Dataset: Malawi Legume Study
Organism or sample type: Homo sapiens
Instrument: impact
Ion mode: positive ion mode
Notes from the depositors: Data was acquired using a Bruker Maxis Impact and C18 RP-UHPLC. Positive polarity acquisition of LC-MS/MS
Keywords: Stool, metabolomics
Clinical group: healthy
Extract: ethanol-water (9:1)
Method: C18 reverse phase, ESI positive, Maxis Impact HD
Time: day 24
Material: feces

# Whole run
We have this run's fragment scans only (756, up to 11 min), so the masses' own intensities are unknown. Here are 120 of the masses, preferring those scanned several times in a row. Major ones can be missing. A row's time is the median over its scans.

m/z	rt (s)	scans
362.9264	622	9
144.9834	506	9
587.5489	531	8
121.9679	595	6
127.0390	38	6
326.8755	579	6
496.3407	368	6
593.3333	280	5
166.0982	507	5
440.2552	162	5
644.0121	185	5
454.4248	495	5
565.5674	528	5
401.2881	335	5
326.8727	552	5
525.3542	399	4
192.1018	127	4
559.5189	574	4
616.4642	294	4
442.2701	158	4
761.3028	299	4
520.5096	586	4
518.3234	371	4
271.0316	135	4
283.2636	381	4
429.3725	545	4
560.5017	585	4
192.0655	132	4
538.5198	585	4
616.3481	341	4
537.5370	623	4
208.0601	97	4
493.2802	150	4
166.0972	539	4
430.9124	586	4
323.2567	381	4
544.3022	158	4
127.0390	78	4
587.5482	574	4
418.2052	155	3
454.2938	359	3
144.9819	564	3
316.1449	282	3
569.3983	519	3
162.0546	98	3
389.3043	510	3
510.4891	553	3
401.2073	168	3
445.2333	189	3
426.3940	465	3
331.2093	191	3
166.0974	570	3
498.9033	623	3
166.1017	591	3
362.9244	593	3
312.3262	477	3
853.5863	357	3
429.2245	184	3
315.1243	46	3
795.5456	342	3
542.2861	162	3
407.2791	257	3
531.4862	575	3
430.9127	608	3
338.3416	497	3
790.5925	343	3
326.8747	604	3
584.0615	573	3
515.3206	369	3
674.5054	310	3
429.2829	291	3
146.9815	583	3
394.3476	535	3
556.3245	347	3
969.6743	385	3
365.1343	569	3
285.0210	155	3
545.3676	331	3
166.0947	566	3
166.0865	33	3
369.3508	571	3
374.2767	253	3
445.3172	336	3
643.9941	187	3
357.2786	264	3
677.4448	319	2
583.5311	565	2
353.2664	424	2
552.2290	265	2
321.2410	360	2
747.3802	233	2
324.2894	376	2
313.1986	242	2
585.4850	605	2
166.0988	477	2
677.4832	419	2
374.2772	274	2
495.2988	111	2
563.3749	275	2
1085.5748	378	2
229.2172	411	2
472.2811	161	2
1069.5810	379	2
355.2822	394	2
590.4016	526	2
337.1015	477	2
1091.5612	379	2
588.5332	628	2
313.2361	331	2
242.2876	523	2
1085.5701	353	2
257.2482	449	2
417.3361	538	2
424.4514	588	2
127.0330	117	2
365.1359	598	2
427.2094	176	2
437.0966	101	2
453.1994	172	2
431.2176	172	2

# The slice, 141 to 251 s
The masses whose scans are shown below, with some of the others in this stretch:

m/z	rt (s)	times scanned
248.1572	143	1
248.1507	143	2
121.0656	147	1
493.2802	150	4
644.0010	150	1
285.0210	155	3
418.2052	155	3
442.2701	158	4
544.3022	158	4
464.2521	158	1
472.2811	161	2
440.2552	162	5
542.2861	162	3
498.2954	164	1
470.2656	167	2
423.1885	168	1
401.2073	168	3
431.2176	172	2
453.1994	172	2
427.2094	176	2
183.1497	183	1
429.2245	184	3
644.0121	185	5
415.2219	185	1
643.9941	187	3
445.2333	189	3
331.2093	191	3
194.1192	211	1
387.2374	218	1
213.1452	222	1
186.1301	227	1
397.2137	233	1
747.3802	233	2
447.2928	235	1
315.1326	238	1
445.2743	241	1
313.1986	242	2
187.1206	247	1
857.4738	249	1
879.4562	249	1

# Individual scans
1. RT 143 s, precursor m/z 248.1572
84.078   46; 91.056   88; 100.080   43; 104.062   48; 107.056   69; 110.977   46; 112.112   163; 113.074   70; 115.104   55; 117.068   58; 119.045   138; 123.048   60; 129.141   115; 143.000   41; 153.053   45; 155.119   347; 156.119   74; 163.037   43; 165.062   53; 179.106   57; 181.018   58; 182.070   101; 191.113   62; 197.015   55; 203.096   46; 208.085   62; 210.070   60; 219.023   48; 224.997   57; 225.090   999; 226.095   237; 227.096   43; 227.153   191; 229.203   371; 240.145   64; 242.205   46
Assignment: No confident match or formula.

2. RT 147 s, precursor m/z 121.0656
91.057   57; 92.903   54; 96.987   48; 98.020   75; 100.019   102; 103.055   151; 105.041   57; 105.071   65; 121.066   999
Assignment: Best ion formula, uncertain: C8H9O+.

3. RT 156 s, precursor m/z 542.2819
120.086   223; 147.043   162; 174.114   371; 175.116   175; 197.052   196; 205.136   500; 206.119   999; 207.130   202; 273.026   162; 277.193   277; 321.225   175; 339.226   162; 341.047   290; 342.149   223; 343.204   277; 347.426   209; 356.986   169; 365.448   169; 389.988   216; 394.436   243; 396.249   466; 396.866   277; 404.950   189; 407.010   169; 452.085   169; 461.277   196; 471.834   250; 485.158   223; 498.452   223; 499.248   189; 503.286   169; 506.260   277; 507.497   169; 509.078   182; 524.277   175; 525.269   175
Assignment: Losses from the precursor: 2 H2O to 506.260.

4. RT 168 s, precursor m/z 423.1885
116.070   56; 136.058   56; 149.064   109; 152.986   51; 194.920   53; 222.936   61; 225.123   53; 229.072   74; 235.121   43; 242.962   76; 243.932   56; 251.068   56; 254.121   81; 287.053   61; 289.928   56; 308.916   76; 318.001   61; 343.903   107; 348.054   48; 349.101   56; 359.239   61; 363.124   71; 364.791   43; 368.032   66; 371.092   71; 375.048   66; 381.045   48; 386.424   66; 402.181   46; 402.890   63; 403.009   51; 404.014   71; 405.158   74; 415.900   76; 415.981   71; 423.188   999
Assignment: Ion formula C22H28N2NaO5+; adduct and structure open. This ion alone may not settle the call.

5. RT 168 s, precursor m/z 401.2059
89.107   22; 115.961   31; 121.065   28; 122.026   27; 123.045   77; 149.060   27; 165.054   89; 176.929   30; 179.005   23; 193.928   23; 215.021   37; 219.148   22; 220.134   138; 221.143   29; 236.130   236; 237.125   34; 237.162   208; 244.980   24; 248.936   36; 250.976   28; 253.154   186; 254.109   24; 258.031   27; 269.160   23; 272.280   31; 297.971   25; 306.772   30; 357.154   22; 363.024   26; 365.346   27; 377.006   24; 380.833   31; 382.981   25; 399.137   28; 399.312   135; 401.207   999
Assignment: Ion C22H29N2O5+, likely [M+H]+ of C22H28N2O5; structure open. A better scan would help confirm this.
Possible structures for C22H28N2O5 [M+H]+ (probability):
- O=C(CCc1ccc(O)cc1)NCCCCNC(=O)CCc1ccc(O)c(O)c1 (in silico) (0.18)
- not listed (0.82)
Fragment ions:
- 89.107 C4H13N2+
- 121.065 C8H9O+
- 123.045 C7H7O2+
- 149.060 C9H9O2+
- 165.054 C9H9O3+
- 219.148 C13H19N2O+
- 220.134 C13H18NO2+
- 237.125 C12H17N2O3+
- 237.162 C18H21+
- 253.154 C13H21N2O3+
- 401.207 C22H29N2O5+ precursor

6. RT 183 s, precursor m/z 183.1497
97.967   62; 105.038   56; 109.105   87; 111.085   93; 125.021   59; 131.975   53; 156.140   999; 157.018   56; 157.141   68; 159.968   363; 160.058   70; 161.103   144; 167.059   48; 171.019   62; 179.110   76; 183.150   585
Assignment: Ion C10H19N2O+, likely [M+H]+ of C10H18N2O; structure open. A better scan would help confirm this.
Fragment ions:
- 156.140 C9H18NO+
- 183.150 C10H19N2O+ precursor

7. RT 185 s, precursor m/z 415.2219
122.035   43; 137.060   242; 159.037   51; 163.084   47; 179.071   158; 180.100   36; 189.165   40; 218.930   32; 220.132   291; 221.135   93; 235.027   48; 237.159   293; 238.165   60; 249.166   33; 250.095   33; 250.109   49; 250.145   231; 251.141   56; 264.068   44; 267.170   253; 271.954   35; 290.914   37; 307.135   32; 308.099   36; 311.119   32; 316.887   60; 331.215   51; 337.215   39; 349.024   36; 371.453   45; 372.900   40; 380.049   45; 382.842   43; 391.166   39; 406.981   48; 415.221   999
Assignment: Ion C23H31N2O5+, likely [M+H]+ of C23H30N2O5; structure open. Likely class: Phenols. A better scan would help confirm this.
Possible structures for C23H30N2O5 [M+H]+ (probability):
- COc1cc(CCC(=O)NCCCCNC(=O)CCc2ccc(O)cc2)ccc1O (in silico) (0.16)
- not listed (0.84)
Fragment ions:
- 137.060 C8H9O2+
- 179.071 C10H11O3+
- 220.132 C13H18NO2+
- 237.159 C13H21N2O2+
- 238.165 C10H24NO5+
- 249.166 C19H21+
- 250.109 C13H16NO4+
- 250.145 C14H20NO3+
- 251.141 C13H19N2O3+
- 267.170 C14H23N2O3+
- 307.135 C20H19O3+
- 415.221 C23H31N2O5+ precursor

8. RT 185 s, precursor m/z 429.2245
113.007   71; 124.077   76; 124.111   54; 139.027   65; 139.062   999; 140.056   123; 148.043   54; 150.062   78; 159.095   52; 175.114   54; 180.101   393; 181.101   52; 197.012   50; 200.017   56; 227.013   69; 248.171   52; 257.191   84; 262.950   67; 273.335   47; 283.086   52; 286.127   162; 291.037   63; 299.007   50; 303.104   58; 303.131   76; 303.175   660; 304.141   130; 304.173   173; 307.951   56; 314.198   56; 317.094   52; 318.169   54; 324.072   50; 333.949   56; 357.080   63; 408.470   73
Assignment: Best ion formula, uncertain: C21H29N6O4+. A better scan would help confirm this.
Fragment ions:
- 124.077 C7H10NO+
- 139.062 C5H7N4O+
- 181.101 C14H13+
- 248.171 C9H22N5O3+
- 303.175 C11H23N6O4+
- 304.141 C14H18N5O3+
- 314.198 C17H24N5O+

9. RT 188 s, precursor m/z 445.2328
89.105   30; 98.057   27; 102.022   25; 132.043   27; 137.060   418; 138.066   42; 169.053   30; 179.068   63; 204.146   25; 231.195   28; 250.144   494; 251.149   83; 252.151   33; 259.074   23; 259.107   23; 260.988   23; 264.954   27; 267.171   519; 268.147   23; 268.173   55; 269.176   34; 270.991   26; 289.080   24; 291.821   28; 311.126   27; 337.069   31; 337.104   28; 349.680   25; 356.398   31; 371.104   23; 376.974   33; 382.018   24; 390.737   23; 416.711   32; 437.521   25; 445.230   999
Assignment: [M+H]+ of C24H32N2O6; best candidate, uncertain: JBIR-94, COc1cc(CCC(=O)NCCCCNC(=O)CCc2ccc(O)c(OC)c2)ccc1O. Likely class: Phenols.
Possible structures for C24H32N2O6 [M+H]+ (probability):
- JBIR-94, COc1cc(CCC(=O)NCCCCNC(=O)CCc2ccc(O)c(OC)c2)ccc1O (0.51)
- not listed (0.49)
Fragment ions:
- 137.060 C8H9O2+
- 231.195 C13H27O3+
- 250.144 C14H20NO3+
- 259.107 C14H15N2O3+
- 267.171 C14H23N2O3+
- 289.080 C14H13N2O5+
- 445.230 C24H33N2O6+ precursor

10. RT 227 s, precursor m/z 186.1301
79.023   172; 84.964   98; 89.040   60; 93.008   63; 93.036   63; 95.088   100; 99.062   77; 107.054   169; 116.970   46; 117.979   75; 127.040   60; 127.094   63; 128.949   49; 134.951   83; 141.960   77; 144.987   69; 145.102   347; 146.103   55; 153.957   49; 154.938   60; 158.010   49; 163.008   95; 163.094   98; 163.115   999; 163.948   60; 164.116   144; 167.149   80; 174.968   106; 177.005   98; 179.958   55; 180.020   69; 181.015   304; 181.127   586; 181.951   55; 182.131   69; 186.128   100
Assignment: Fragments with one fitting formula: 145.102 C11H13+, 89.040 C7H5+.

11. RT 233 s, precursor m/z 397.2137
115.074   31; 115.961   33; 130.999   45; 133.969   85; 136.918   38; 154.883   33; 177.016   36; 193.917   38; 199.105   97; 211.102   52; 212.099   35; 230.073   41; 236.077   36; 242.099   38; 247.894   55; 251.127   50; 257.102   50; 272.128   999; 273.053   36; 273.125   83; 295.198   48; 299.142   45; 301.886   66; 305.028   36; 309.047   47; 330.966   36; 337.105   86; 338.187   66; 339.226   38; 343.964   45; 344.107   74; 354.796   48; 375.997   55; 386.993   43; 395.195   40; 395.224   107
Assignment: Best ion formula, uncertain: C23H29N2O4+.
Fragment ions:
- 251.127 C14H19O4+
- 272.128 C16H18NO3+
- 273.125 C15H17N2O3+
- 299.142 C22H19O+

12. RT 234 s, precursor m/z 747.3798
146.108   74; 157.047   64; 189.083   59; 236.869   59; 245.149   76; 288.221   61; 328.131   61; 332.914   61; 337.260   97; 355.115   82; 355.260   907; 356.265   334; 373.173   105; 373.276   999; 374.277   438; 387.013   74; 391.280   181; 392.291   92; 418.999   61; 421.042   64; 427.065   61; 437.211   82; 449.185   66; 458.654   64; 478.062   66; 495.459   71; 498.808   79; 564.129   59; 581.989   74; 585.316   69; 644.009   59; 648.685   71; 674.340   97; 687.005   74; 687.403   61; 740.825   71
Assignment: Best ion formula, uncertain: C36H59O16+. A better scan would help confirm this.

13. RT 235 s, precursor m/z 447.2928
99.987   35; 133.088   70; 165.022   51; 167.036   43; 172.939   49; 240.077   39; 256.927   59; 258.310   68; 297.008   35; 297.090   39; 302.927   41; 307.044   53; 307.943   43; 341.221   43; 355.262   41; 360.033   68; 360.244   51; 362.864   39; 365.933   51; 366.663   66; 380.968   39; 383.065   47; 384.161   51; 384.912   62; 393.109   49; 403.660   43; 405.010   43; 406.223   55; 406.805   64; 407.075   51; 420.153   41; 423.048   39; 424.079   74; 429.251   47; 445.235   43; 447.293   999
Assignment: Best ion formula, uncertain: C21H44NaO8+. This ion alone may not settle the call.

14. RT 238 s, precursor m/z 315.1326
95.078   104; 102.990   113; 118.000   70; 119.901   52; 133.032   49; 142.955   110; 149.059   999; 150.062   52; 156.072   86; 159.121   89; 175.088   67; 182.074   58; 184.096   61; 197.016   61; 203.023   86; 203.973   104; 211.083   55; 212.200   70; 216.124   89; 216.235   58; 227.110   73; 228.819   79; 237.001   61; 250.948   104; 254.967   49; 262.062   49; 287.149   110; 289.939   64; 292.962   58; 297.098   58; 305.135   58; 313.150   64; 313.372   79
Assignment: Ion C17H19N2O4+, likely [M+H]+ of C17H18N2O4; structure open. A better scan would help confirm this.
Fragment ions:
- 149.059 C9H9O2+
- 184.096 C9H14NO3+

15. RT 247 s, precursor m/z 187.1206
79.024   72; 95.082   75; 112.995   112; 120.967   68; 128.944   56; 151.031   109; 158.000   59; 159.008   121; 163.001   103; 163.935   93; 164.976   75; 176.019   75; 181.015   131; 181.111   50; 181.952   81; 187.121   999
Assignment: Ion formula C10H16N2Na+; adduct and structure open. This ion alone may not settle the call.

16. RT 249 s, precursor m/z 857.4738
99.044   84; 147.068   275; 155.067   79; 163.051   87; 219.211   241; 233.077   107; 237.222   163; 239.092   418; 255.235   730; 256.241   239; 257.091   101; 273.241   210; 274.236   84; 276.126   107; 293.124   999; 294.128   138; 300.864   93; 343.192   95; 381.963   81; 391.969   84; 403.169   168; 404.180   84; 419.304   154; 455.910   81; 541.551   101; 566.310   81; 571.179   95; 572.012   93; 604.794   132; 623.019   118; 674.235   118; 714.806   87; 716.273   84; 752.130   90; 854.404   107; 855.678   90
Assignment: Ion C40H73O19+, likely [M+H]+ of C40H72O19; structure open.
Possible structures for C40H72O19 [M+H]+ (probability):
- Operculinic acid C, CCCCCC(CCCCCCCCCC(=O)O)OC1OC(C)C(O)C(O)C1OC1OC(C)C(OC2OC(C)C(OC3OC(C)C(O)C(O)C3O)C(O)C2O)C(O)C1O (0.31)
- CCCCCC(CCCCCCCCCC(=O)O)OC1OC(C)C(O)C(O)C1OC1OC(C)C(O)C(O)C1OC1OC(C)C(OC2OC(C)C(O)C(O)C2O)C(O)C1O (0.13)
- CCCCCC(CCCCCCCCCC(=O)OC)OC1OCC(O)C(O)C1OC1OC(C)C(OC2OC(C)C(OC3OC(C)C(O)C(O)C3O)C(O)C2O)C(O)C1O (0.05)
- CCCCCC(CCCCCCCCCC(=O)O)OC1OC(C)C(O)C(O)C1OC1OC(C)C(O)C(OC2OC(C)C(O)C(O)C2O)C1OC1OC(C)C(O)C(O)C1O (in silico) (0.03)
- not listed (0.48)
Fragment ions:
- 99.044 C5H7O2+
- 219.211 C16H27+
- 237.222 C16H29O+
- 239.092 C12H15O5+
- 273.241 C16H33O3+
- 293.124 C12H21O8+
- 343.192 C21H27O4+
- 403.169 C29H23O2+
- 419.304 C22H43O7+

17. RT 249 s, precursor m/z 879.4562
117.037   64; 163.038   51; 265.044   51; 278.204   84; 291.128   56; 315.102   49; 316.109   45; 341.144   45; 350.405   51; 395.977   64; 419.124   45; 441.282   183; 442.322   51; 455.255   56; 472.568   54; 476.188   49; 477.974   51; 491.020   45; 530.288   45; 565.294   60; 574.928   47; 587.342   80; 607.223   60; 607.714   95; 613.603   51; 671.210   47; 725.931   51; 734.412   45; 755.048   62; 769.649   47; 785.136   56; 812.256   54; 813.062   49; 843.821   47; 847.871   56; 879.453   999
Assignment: Appears at about the same time as scan 16, and together they fit one molecule, C40H72O19, as [M+H]+ there and [M+Na]+ here. From this scan alone: Best ion formula, uncertain: C42H71O19+. A better scan would help confirm this.

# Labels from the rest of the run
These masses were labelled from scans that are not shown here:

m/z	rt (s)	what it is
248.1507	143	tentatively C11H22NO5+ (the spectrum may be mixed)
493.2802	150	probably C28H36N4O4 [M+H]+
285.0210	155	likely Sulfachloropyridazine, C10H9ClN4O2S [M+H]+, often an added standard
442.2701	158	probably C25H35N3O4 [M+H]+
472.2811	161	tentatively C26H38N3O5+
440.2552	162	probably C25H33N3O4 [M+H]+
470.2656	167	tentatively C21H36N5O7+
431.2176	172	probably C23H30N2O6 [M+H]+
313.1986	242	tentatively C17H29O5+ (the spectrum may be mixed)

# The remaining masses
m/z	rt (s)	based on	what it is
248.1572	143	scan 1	unknown
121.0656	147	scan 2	tentatively C8H9O+
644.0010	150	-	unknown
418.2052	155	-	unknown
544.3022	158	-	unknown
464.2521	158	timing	probably [M+Na]+ of the molecule that gives 442.2701 (C25H35N3O4)
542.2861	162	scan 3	unknown
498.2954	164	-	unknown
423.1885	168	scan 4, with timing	probably [M+Na]+ of the molecule that gives 401.2073 (C22H28N2O5)
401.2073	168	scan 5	probably C22H28N2O5 [M+H]+
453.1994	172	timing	probably [M+Na]+ of the molecule that gives 431.2176 (C23H30N2O6)
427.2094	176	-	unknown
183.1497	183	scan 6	probably C10H18N2O [M+H]+
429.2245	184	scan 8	tentatively C21H29N6O4+
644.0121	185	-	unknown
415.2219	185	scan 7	probably C23H30N2O5 [M+H]+
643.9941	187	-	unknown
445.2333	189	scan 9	tentatively JBIR-94, C24H32N2O6 [M+H]+
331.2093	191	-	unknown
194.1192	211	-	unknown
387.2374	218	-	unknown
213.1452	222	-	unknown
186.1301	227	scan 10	unknown
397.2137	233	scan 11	tentatively C23H29N2O4+
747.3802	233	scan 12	tentatively C36H59O16+
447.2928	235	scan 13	tentatively C21H44NaO8+
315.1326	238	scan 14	probably C17H18N2O4 [M+H]+
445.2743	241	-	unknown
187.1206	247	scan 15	probably C10H16N2Na+
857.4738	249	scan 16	probably C40H72O19 [M+H]+
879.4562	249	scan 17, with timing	tentatively C42H71O19+, though it may just be [M+Na]+ of the molecule that gives 857.4738 (C40H72O19)

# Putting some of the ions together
- At 158 s, 2 masses probably come from one molecule, C25H35N3O4: 442.2701 [M+H]+ and 464.2521 [M+Na]+.
- At 168 s, 2 masses probably come from one molecule, C22H28N2O5: 401.2073 [M+H]+ and 423.1885 [M+Na]+.
- At 172 s, 2 masses probably come from one molecule, C23H30N2O6: 431.2176 [M+H]+ and 453.1994 [M+Na]+.